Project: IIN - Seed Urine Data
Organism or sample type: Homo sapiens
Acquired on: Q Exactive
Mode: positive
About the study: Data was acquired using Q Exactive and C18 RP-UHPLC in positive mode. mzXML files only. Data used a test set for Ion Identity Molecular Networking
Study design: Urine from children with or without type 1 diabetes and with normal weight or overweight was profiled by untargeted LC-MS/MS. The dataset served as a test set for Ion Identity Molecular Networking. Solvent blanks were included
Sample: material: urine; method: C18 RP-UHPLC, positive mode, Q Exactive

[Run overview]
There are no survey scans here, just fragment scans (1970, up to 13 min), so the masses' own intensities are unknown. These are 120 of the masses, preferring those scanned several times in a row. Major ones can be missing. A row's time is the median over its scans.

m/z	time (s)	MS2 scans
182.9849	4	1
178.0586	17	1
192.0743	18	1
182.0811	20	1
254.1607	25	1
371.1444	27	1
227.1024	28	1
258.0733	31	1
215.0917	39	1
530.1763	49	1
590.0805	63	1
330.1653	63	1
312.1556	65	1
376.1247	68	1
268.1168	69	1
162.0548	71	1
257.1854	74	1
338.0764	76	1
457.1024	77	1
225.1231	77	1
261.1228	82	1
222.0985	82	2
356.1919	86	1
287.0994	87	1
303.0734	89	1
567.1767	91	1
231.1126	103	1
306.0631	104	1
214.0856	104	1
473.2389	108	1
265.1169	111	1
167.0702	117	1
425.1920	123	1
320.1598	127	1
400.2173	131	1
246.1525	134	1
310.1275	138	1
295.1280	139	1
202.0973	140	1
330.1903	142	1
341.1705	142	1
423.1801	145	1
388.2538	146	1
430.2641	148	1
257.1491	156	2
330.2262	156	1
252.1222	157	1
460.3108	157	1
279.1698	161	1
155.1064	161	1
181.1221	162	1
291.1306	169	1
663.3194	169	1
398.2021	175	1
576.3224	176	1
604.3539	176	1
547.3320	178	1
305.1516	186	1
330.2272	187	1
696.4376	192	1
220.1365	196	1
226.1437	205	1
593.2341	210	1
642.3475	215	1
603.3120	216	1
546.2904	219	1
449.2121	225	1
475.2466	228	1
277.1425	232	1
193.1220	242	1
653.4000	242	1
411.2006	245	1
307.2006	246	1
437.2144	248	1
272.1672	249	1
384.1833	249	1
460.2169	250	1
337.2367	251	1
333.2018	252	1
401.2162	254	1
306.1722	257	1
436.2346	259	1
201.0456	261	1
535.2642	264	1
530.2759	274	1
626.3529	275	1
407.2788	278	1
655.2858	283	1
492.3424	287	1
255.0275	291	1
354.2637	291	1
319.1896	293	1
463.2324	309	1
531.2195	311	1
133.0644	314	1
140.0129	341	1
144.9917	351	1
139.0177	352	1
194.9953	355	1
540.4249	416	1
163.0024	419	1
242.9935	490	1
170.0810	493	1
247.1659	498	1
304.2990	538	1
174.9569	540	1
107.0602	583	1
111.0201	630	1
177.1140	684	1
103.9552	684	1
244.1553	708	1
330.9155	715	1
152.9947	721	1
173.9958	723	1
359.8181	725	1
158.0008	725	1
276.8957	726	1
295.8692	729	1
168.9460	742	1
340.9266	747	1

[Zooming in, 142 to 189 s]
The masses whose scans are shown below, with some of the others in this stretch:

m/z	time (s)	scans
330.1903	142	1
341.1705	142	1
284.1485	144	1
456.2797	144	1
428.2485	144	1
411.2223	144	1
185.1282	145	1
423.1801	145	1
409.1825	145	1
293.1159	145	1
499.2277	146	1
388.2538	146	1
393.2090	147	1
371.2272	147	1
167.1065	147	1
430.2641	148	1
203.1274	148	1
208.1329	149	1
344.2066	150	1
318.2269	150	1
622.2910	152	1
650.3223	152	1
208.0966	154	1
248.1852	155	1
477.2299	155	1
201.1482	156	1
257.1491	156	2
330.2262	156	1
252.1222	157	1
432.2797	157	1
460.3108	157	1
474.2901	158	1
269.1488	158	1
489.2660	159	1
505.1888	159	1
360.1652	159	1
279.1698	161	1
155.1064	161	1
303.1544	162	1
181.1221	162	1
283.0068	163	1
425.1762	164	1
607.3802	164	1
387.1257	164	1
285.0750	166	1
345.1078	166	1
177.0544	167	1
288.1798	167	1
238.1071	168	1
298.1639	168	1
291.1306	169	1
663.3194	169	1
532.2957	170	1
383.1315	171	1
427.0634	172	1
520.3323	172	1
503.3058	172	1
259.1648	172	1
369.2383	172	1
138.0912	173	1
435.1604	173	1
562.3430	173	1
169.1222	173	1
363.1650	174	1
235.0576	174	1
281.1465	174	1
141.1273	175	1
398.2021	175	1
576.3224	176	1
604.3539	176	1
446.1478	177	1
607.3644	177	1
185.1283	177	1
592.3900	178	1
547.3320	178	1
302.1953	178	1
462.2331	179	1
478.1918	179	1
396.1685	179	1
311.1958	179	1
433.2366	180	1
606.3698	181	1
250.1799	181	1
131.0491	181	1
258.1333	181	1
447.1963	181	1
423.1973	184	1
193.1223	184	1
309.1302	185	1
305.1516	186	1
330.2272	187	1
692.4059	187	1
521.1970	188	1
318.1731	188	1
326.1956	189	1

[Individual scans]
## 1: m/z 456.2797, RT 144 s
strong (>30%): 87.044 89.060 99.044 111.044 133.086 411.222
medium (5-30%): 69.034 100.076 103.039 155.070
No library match. Candidate ion formulas, none certain: C20H42NO10+ 0.64. If C20H42NO10+: assigned ions: 411.222 C18H35O10+, 155.070 C8H11O3+, 133.086 C6H13O3+, 111.044 C6H7O2+, 103.039 C4H7O3+, 99.044 C5H7O2+, 89.060 C4H9O2+, 87.044 C4H7O2+, 69.034 C4H5O+. Mass differences fit C2H7N to 411.222.

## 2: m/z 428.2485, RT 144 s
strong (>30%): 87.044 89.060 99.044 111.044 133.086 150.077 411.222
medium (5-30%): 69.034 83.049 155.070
C18H38NO10+; most likely C18H34O10 as [M+NH4]+. No structure assigned.
Chance of each structure for C18H34O10 [M+NH4]+: OCCOCCOCCOC1COC2C(OCCOCCOCCO)COC12 (in silico) 0.13; none of these 0.87
Assigned peaks: 411.222 C18H35O10+ (NH3 lost); 155.070 C8H11O3+; 133.086 C6H13O3+; 111.044 C6H7O2+; 99.044 C5H7O2+; 89.060 C4H9O2+; 87.044 C4H7O2+; 83.049 C5H7O+; 69.034 C4H5O+

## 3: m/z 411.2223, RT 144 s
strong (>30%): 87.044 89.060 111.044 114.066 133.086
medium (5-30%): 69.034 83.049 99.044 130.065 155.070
Elutes with scan 2, and together they fit one molecule, C18H34O10, as [M+NH4]+ there and [M+H]+ here. That would make the ion C18H35O10+.
Assigned peaks: 155.070 C8H11O3+; 133.086 C6H13O3+; 111.044 C6H7O2+; 99.044 C5H7O2+; 89.060 C4H9O2+; 87.044 C4H7O2+; 83.049 C5H7O+; 69.034 C4H5O+

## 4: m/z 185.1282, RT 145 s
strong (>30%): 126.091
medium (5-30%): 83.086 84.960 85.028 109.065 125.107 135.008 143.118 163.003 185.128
[M+H]+ of C9H16N2O2; a weak lead is N-[3-(2-oxopyrrolidin-1-yl)propyl]acetamide, CC(=O)NCCCN1CCCC1=O or something close to it.
Chance of each structure for C9H16N2O2 [M+H]+: N-[3-(2-oxopyrrolidin-1-yl)propyl]acetamide, CC(=O)NCCCN1CCCC1=O 0.29; none of these 0.71
Assigned peaks: 185.128 precursor; 143.118 C7H15N2O+ (C2H2O lost); 126.091 C7H12NO+ (C2H5NO lost); 125.107 C7H13N2+ (C2H4O2 lost); 109.065 C7H9O+ (C2H8N2O lost); 85.028 C4H5O2+; 83.086 C6H11+

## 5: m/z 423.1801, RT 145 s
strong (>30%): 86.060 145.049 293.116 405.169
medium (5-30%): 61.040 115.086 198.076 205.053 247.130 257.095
[M+H]+ of C17H30N2O8S; best candidate, uncertain: CC(C)(CO)C(O)C(=O)NCCC(=O)NCCSC(=O)CC(O)CCC(=O)O.
Chance of each structure for C17H30N2O8S [M+H]+: CC(C)(CO)C(O)C(=O)NCCC(=O)NCCSC(=O)CC(O)CCC(=O)O 0.66; none of these 0.34
Assigned peaks: 405.169 C17H29N2O7S+ (H2O lost); 293.116 C11H21N2O5S+; 257.095 C11H17N2O3S+; 205.053 C8H13O4S+; 198.076 C9H12NO4+; 145.049 C6H9O4+; 115.086 C5H11N2O+; 86.060 C4H8NO+

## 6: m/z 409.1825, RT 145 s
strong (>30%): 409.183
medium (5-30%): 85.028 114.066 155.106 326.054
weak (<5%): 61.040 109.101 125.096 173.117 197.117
Ion formula probably C16H34KO9+. Another ion of the same compound would help confirm this.

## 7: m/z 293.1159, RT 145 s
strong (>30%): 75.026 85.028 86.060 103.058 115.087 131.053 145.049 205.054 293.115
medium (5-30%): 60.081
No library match. Candidate ion formulas, none certain: C11H21N2O5S+ 0.50. By mass alone: 145.049 C6H9O4+, 115.087 C5H11N2O+, 86.060 C4H8NO+, 85.028 C4H5O2+, 60.081 C3H10N+.

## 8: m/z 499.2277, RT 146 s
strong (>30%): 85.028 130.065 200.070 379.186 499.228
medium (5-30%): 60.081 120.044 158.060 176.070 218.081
C23H35N2O10+; most likely C23H34N2O10 as [M+H]+. No structure assigned.
Chance of each structure for C23H34N2O10 [M+H]+: C[N+](C)(C)CC(CC(=O)[O-])OC(=O)CCC(=O)c1ccccc1NC1OC(CO)C(O)C(O)C1O (in silico) 0.15; none of these 0.85
Assigned peaks: 499.228 precursor; 379.186 C19H27N2O6+; 218.081 C12H12NO3+; 200.070 C12H10NO2+; 176.070 C10H10NO2+; 158.060 C10H8NO+; 130.065 C9H8N+; 120.044 C7H6NO+; 85.028 C4H5O2+; 60.081 C3H10N+

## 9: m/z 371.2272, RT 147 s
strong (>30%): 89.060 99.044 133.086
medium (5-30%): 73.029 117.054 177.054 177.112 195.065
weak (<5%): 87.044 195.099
[M+H]+ of C16H34O9, probably Octaethylene glycol, OCCOCCOCCOCCOCCOCCOCCOCCO.
Chance of each structure for C16H34O9 [M+H]+: Octaethylene glycol, OCCOCCOCCOCCOCCOCCOCCOCCO 0.89; none of these 0.11
Assigned peaks: 195.065 C10H11O4+; 177.112 C8H17O4+; 177.054 C10H9O3+; 133.086 C6H13O3+; 117.054 C5H9O3+; 99.044 C5H7O2+; 89.060 C4H9O2+; 87.044 C4H7O2+; 73.029 C3H5O2+

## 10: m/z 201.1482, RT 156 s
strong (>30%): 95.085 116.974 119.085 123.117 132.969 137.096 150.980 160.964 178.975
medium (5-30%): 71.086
C11H21O3+; most likely C11H20O3 as [M+H]+. No structure assigned. Some main peaks are unassigned, so the spectrum may be mixed.

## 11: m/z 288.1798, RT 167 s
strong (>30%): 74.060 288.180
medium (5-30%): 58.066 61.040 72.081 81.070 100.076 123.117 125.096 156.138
Ion formula probably C14H26NO5+.
Assigned peaks: 288.180 precursor; 156.138 C9H18NO+; 125.096 C8H13O+; 123.117 C9H15+; 100.076 C5H10NO+; 81.070 C6H9+; 74.060 C3H8NO+; 72.081 C4H10N+; 58.066 C3H8N+

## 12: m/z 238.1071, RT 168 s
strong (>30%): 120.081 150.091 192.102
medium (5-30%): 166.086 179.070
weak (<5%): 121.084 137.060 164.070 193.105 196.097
C12H16NO4+; most likely C12H15NO4 as [M+H]+. No structure assigned.
Chance of each structure for C12H15NO4 [M+H]+: N-lactoyl-phenylalanine, CC(O)C(=O)NC(Cc1ccccc1)C(=O)O 0.21; none of these 0.79
Assigned peaks: 196.097 C10H14NO3+ (C2H2O lost); 192.102 C11H14NO2+ (CH2O2 lost); 179.070 C10H11O3+ (C2H5NO lost); 166.086 C9H12NO2+ (C3H4O2 lost); 150.091 C9H12NO+ (C3H4O3 lost); 137.060 C8H9O2+; 120.081 C8H10N+

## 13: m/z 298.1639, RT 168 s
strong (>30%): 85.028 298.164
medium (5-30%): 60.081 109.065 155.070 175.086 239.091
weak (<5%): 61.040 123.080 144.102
Ion formula probably C15H24NO5+. Another ion of the same compound would help confirm this.
Assigned peaks: 298.164 precursor; 239.091 C12H15O5+ (C3H9N lost); 155.070 C8H11O3+; 109.065 C7H9O+; 85.028 C4H5O2+; 60.081 C3H10N+

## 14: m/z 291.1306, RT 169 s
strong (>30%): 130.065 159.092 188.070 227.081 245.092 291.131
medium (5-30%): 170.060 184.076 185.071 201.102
Likely metal adduct ion.

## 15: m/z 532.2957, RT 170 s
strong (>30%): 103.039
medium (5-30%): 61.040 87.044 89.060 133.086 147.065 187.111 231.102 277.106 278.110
Ion formula probably C22H46NO13+.
Chance of each structure for C22H42O13 [M+NH4]+: COC(=O)COCCOCCOCCOCCOCCOCCOCCOCCOCC(=O)OC 0.15; CCOC(=O)COCCOCCOCCOCCOCCOCCOCCOCCOCC(=O)O (in silico) 0.06; none of these 0.79
Assigned peaks: 277.106 C15H17O5+; 231.102 C14H15O3+; 187.111 C13H15O+; 147.065 C6H11O4+; 133.086 C6H13O3+; 103.039 C4H7O3+; 89.060 C4H9O2+; 87.044 C4H7O2+

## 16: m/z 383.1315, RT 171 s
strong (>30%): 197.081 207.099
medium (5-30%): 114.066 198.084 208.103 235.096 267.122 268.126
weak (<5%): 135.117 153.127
Ion formula probably C16H24NaO9+. A better scan would help confirm this.
Assigned peaks: 267.122 C14H19O5+; 235.096 C13H15O4+; 207.099 C10H16NaO3+; 197.081 C10H13O4+; 153.127 C10H17O+

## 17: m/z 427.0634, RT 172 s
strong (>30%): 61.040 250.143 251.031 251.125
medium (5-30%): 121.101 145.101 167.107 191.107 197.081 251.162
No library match. Formula: undetermined. Mass differences fit C6H8O6 to 251.031. By mass alone: 167.107 C10H15O2+, 145.101 C11H13+, 121.101 C9H13+.

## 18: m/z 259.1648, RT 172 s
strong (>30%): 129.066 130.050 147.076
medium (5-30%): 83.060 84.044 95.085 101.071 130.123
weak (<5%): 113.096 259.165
[M+H]+ of C12H22N2O4; a weak lead is 4-methylhexanoylglutamine, CCC(C)CCC(=O)NC(CCC(N)=O)C(=O)O or something close to it.
Assigned peaks: 259.165 precursor; 147.076 C5H11N2O3+; 130.123 C7H16NO+; 130.050 C5H8NO3+; 129.066 C5H9N2O2+; 101.071 C4H9N2O+; 95.085 C7H11+; 84.044 C4H6NO+; 83.060 C4H7N2+

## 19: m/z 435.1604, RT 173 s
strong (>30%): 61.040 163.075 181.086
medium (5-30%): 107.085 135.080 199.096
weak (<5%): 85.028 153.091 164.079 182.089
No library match. Candidate ion formulas, none certain: C17H27N2O11+ 0.75. The first would be C17H26N2O11 as [M+H]+. If C17H27N2O11+: fragments: 199.096 C10H15O4+, 181.086 C10H13O3+, 163.075 C10H11O2+, 135.080 C9H11O+, 107.085 C8H11+.

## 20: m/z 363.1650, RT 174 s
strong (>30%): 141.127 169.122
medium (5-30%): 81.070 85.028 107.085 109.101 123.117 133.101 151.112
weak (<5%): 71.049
C16H27O9+; most likely C16H26O9 as [M+H]+. No structure assigned.
Assigned peaks: 169.122 C10H17O2+; 151.112 C10H15O+; 141.127 C9H17O+; 133.101 C10H13+; 123.117 C9H15+; 109.101 C8H13+; 107.085 C8H11+; 85.028 C4H5O2+; 81.070 C6H9+; 71.049 C4H7O+

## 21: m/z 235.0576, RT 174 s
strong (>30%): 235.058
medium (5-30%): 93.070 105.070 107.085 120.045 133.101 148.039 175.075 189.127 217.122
Ion formula probably C10H12NaO5+. A better scan would help confirm this.

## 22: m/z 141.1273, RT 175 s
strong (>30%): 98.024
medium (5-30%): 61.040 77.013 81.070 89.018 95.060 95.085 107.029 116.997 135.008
C9H17O+; most likely C9H16O as [M+H]+. No structure assigned. Some main peaks are unassigned, so the spectrum may be mixed.

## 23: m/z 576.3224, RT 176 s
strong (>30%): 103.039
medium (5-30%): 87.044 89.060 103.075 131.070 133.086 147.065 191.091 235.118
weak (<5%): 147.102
[M+NH4]+ of C24H46O14; a weak lead is COC(=O)CCOCCOCCOCCOCCOCCOCCOCCOCCOCCOCC(=O)O or something close to it.
Chance of each structure for C24H46O14 [M+NH4]+: COC(=O)CCOCCOCCOCCOCCOCCOCCOCCOCCOCCOCC(=O)O 0.27; O=CCOCCOCCOCCOCCOCCOCCOCCOCCOCCOCCOCC(=O)O 0.14; CC(=O)OCCOCCOCCOCCOCCOCCOCCOCCOCCOCCOCC(=O)O 0.14; COC(=O)COCCOCCOCCOCCOCCOCCOCCOCCOCCOCC(=O)OC 0.04; none of these 0.41
Assigned peaks: 235.118 C10H19O6+; 191.091 C8H15O5+; 147.065 C6H11O4+; 133.086 C6H13O3+; 131.070 C6H11O3+; 103.075 C5H11O2+; 103.039 C4H7O3+; 89.060 C4H9O2+; 87.044 C4H7O2+

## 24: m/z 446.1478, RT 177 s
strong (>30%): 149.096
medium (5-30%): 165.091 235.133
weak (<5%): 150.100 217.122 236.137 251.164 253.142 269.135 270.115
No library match. Candidate ion formulas, none certain: C21H25N3O6P+ 0.20. By mass alone: 149.096 C10H13O+.

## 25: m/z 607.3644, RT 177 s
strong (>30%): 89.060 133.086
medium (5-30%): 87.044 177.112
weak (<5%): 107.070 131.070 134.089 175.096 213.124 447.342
C25H55N2O14+; most likely C25H51NO14 as [M+NH4]+. No structure assigned.
Chance of each structure for C25H51NO14 [M+NH4]+: NC(=O)OCCOCCOCCOCCOCCOCCOCCOCCOCCOCCOCCOCCO (in silico) 0.16; none of these 0.84
Assigned peaks: 177.112 C8H17O4+; 133.086 C6H13O3+; 89.060 C4H9O2+; 87.044 C4H7O2+

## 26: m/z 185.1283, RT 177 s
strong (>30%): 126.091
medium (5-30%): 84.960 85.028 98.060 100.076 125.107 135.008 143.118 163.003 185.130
C9H17N2O2+; most likely C9H16N2O2 as [M+H]+. No structure assigned.
Chance of each structure for C9H16N2O2 [M+H]+: N-[3-(2-oxopyrrolidin-1-yl)propyl]acetamide, CC(=O)NCCCN1CCCC1=O 0.46; none of these 0.54
Assigned peaks: 185.130 precursor; 143.118 C7H15N2O+ (C2H2O lost); 126.091 C7H12NO+ (C2H5NO lost); 125.107 C7H13N2+ (C2H4O2 lost); 100.076 C5H10NO+ (C4H7NO lost); 98.060 C5H8NO+ (C4H9NO lost); 85.028 C4H5O2+

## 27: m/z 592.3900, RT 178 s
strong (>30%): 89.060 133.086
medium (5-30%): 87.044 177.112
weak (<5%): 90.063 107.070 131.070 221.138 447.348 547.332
C26H58NO13+; most likely C26H54O13 as [M+NH4]+. No structure assigned.
Chance of each structure for C26H54O13 [M+NH4]+: CCOCCOCCOCCOCCOCCOCCOCCOCCOCCOCCOCCOCCO 0.43; OCCOCCOCCOCCOCCOCCCCOCCOCCOCCOCCOCCOCCO 0.05; none of these 0.52
Assigned peaks: 177.112 C8H17O4+; 133.086 C6H13O3+; 89.060 C4H9O2+; 87.044 C4H7O2+

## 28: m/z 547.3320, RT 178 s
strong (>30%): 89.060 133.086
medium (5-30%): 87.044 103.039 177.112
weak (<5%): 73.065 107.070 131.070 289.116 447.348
[M+H]+ of C24H50O13, probably dodecaethylene glycol, OCCOCCOCCOCCOCCOCCOCCOCCOCCOCCOCCOCCO.
Chance of each structure for C24H50O13 [M+H]+: dodecaethylene glycol, OCCOCCOCCOCCOCCOCCOCCOCCOCCOCCOCCOCCO 0.84; none of these 0.16
Assigned peaks: 177.112 C8H17O4+; 133.086 C6H13O3+; 103.039 C4H7O3+; 89.060 C4H9O2+; 87.044 C4H7O2+

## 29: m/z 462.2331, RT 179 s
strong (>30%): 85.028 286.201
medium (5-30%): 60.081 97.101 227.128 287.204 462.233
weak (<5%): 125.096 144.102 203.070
C21H36NO10+; most likely C21H35NO10 as [M+H]+. No structure assigned.
Assigned peaks: 462.233 precursor; 286.201 C15H28NO4+; 227.128 C12H19O4+; 97.101 C7H13+; 85.028 C4H5O2+; 60.081 C3H10N+

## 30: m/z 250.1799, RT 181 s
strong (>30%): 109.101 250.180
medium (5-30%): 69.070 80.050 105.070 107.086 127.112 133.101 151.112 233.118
C15H24NO2+; most likely C15H24NO2 as [M]+. No structure assigned.
Chance of each structure for C15H24NO2 [M]+: 10-pyridin-1-ium-1-yldecanoic acid, O=C(O)CCCCCCCCC[n+]1ccccc1 0.49; none of these 0.51
Assigned peaks: 250.180 precursor; 151.112 C10H15O+ (C5H9NO lost); 133.101 C10H13+; 127.112 C8H15O+; 109.101 C8H13+; 107.086 C8H11+; 105.070 C8H9+; 80.050 C5H6N+; 69.070 C5H9+

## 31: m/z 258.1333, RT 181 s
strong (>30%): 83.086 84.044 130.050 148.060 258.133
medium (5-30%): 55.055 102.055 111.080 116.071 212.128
[M+H]+ of C12H19NO5; a weak lead is 2-[[(E)-hept-2-enoyl]amino]pentanedioic acid, CCCCC=CC(=O)NC(CCC(=O)O)C(=O)O or something close to it.
Chance of each structure for C12H19NO5 [M+H]+: 2-[[(E)-hept-2-enoyl]amino]pentanedioic acid, CCCCC=CC(=O)NC(CCC(=O)O)C(=O)O 0.41; 2-(cyclohexanecarbonylamino)pentanedioic acid, O=C(O)CCC(NC(=O)C1CCCCC1)C(=O)O 0.05; none of these 0.54
Assigned peaks: 258.133 precursor; 212.128 C11H18NO3+ (CH2O2 lost); 148.060 C5H10NO4+; 130.050 C5H8NO3+; 116.071 C5H10NO2+; 111.080 C7H11O+; 102.055 C4H8NO2+; 84.044 C4H6NO+; 83.086 C6H11+; 55.055 C4H7+

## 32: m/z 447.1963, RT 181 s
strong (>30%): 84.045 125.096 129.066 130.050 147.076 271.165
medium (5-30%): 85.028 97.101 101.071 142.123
C19H31N2O10+; most likely C19H30N2O10 as [M+H]+. No structure assigned.
Assigned peaks: 271.165 C13H23N2O4+; 147.076 C5H11N2O3+; 142.123 C8H16NO+; 130.050 C5H8NO3+; 129.066 C5H9N2O2+; 125.096 C8H13O+; 101.071 C4H9N2O+; 97.101 C7H13+; 85.028 C4H5O2+; 84.045 C4H6NO+

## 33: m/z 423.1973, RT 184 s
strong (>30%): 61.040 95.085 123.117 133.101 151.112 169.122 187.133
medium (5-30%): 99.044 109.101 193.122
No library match. Candidate ion formulas, none certain: C17H31N2O10+ 0.50. By mass alone: 169.122 C10H17O2+, 151.112 C10H15O+, 133.101 C10H13+, 123.117 C9H15+, 109.101 C8H13+, 99.044 C5H7O2+, 95.085 C7H11+.

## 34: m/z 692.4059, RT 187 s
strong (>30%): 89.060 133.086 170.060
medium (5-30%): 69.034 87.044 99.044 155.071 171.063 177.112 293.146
Ion formula C30H62NO16+; adduct and structure open. A better scan would help confirm this.
Assigned peaks: 177.112 C8H17O4+; 170.060 C11H8NO+; 155.071 C8H11O3+; 133.086 C6H13O3+; 99.044 C5H7O2+; 89.060 C4H9O2+; 87.044 C4H7O2+; 69.034 C4H5O+

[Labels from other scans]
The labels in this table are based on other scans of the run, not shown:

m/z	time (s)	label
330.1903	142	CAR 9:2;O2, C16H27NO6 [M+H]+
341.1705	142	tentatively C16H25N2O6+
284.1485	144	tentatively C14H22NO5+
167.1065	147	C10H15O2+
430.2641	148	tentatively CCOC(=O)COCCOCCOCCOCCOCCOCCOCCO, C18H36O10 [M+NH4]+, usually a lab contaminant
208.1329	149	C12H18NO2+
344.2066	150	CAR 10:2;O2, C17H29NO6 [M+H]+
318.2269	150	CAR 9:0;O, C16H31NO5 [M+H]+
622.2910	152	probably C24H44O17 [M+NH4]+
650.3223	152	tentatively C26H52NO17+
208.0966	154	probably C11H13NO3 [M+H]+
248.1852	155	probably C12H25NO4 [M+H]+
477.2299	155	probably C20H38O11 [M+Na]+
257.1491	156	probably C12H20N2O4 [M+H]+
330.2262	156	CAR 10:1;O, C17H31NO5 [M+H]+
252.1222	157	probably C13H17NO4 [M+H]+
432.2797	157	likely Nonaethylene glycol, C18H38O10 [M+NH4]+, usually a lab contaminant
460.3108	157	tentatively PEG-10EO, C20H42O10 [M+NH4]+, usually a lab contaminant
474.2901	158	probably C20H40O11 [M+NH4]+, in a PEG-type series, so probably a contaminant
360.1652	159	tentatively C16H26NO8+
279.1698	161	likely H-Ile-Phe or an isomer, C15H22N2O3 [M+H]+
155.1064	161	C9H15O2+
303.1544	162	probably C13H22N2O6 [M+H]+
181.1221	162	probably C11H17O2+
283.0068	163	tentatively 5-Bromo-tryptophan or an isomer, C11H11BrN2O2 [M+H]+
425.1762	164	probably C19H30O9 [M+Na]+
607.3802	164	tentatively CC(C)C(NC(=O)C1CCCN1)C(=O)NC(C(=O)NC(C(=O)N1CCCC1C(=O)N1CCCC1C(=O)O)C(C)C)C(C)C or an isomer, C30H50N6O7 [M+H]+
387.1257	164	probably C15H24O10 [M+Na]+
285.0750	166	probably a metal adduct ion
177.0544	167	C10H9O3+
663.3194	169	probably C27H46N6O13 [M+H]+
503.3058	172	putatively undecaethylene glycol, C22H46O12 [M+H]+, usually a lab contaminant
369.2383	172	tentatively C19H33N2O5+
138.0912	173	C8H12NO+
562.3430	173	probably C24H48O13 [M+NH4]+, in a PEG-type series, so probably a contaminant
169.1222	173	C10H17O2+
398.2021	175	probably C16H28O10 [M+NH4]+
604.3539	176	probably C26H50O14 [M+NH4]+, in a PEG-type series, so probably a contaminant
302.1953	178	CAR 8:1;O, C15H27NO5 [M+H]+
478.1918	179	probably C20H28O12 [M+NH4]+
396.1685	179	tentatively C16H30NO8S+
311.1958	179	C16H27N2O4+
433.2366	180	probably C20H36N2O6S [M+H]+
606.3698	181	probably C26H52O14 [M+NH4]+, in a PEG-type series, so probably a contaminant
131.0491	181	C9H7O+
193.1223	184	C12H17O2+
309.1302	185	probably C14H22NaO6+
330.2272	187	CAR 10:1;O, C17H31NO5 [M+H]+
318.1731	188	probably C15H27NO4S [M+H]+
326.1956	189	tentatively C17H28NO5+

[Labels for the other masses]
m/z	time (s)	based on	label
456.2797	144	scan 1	unknown
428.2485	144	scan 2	probably C18H34O10 [M+NH4]+, in a PEG-type series, so probably a contaminant
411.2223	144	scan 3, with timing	probably [M+H]+ of the molecule that gives 428.2485 (C18H34O10), in a PEG-type series, so probably a contaminant
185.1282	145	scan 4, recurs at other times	tentatively N-[3-(2-oxopyrrolidin-1-yl)propyl]acetamide or an isomer, C9H16N2O2 [M+H]+ (perhaps background, or a peak's tail)
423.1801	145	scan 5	tentatively CC(C)(CO)C(O)C(=O)NCCC(=O)NCCSC(=O)CC(O)CCC(=O)O, C17H30N2O8S [M+H]+
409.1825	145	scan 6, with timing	probably [M+K]+ of the molecule that gives 371.2272 (likely Octaethylene glycol), usually a lab contaminant
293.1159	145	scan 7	unknown
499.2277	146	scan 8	probably C23H34N2O10 [M+H]+
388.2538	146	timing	probably [M+NH4]+ of the molecule that gives 371.2272 (likely Octaethylene glycol), usually a lab contaminant
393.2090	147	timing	probably [M+Na]+ of the molecule that gives 371.2272 (likely Octaethylene glycol), usually a lab contaminant
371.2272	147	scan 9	likely Octaethylene glycol, C16H34O9 [M+H]+, usually a lab contaminant
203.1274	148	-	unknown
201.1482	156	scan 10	probably C11H20O3 [M+H]+ (the spectrum may be mixed)
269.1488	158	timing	probably [M+NH4]+ of the molecule that gives 252.1222 (C13H17NO4)
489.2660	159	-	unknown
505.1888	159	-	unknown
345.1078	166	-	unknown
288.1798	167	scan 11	tentatively C14H26NO5+
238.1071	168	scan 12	probably C12H15NO4 [M+H]+
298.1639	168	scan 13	tentatively C15H24NO5+
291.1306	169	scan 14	probably a metal adduct ion
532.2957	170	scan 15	tentatively C22H46NO13+
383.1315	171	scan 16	tentatively C16H24NaO9+
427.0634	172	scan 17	unknown
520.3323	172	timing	probably [M+NH4]+ of the molecule that gives 503.3058 (putatively undecaethylene glycol), usually a lab contaminant
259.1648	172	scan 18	tentatively 4-methylhexanoylglutamine or an isomer, C12H22N2O4 [M+H]+
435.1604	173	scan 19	unknown
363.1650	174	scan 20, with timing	probably [M+H-H2O]+ of the molecule that gives 398.2021 (C16H28O10)
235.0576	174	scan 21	tentatively C10H12NaO5+
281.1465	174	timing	probably [M+Na]+ of the molecule that gives 259.1648 (tentatively 4-methylhexanoylglutamine or an isomer)
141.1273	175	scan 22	probably C9H16O [M+H]+ (the spectrum may be mixed)
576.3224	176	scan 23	tentatively COC(=O)CCOCCOCCOCCOCCOCCOCCOCCOCCOCCOCC(=O)O or an isomer, C24H46O14 [M+NH4]+, usually a lab contaminant
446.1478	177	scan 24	unknown
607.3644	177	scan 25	probably C25H51NO14 [M+NH4]+
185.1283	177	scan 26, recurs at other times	probably C9H16N2O2 [M+H]+ (perhaps background, or a peak's tail)
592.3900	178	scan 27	probably C26H54O13 [M+NH4]+, in a PEG-type series, so probably a contaminant
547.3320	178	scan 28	likely dodecaethylene glycol, C24H50O13 [M+H]+, usually a lab contaminant
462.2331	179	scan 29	probably C21H35NO10 [M+H]+
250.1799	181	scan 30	probably C15H24NO2 [M]+
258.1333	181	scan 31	tentatively 2-[[(E)-hept-2-enoyl]amino]pentanedioic acid or an isomer, C12H19NO5 [M+H]+
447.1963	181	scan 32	probably C19H30N2O10 [M+H]+
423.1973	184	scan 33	unknown
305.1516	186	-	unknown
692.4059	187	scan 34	probably C30H62NO16+, in a PEG-type series, so probably a contaminant
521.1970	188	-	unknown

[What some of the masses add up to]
- At 144 s, 2 masses probably come from one molecule, C18H34O10, in a PEG-type series, so probably a contaminant: 428.2485 [M+NH4]+ and 411.2223 [M+H]+.
- At 147 s, 4 masses probably come from one molecule, likely Octaethylene glycol (C16H34O9), usually a lab contaminant: 371.2272 [M+H]+, 393.2090 [M+Na]+, 388.2538 [M+NH4]+ and 409.1825 [M+K]+.
- At 157 s, 2 masses probably come from one molecule, C13H17NO4: 252.1222 [M+H]+ and 269.1488 [M+NH4]+.
- At 172 s, 2 masses probably come from one molecule, putatively undecaethylene glycol (C22H46O12), usually a lab contaminant: 503.3058 [M+H]+ and 520.3323 [M+NH4]+.
- At 172 s, 2 masses probably come from one molecule, tentatively 4-methylhexanoylglutamine or an isomer (C12H22N2O4): 259.1648 [M+H]+ and 281.1465 [M+Na]+.
- At 175 s, 2 masses probably come from one molecule, C16H28O10: 398.2021 [M+NH4]+ and 363.1650 [M+H-H2O]+.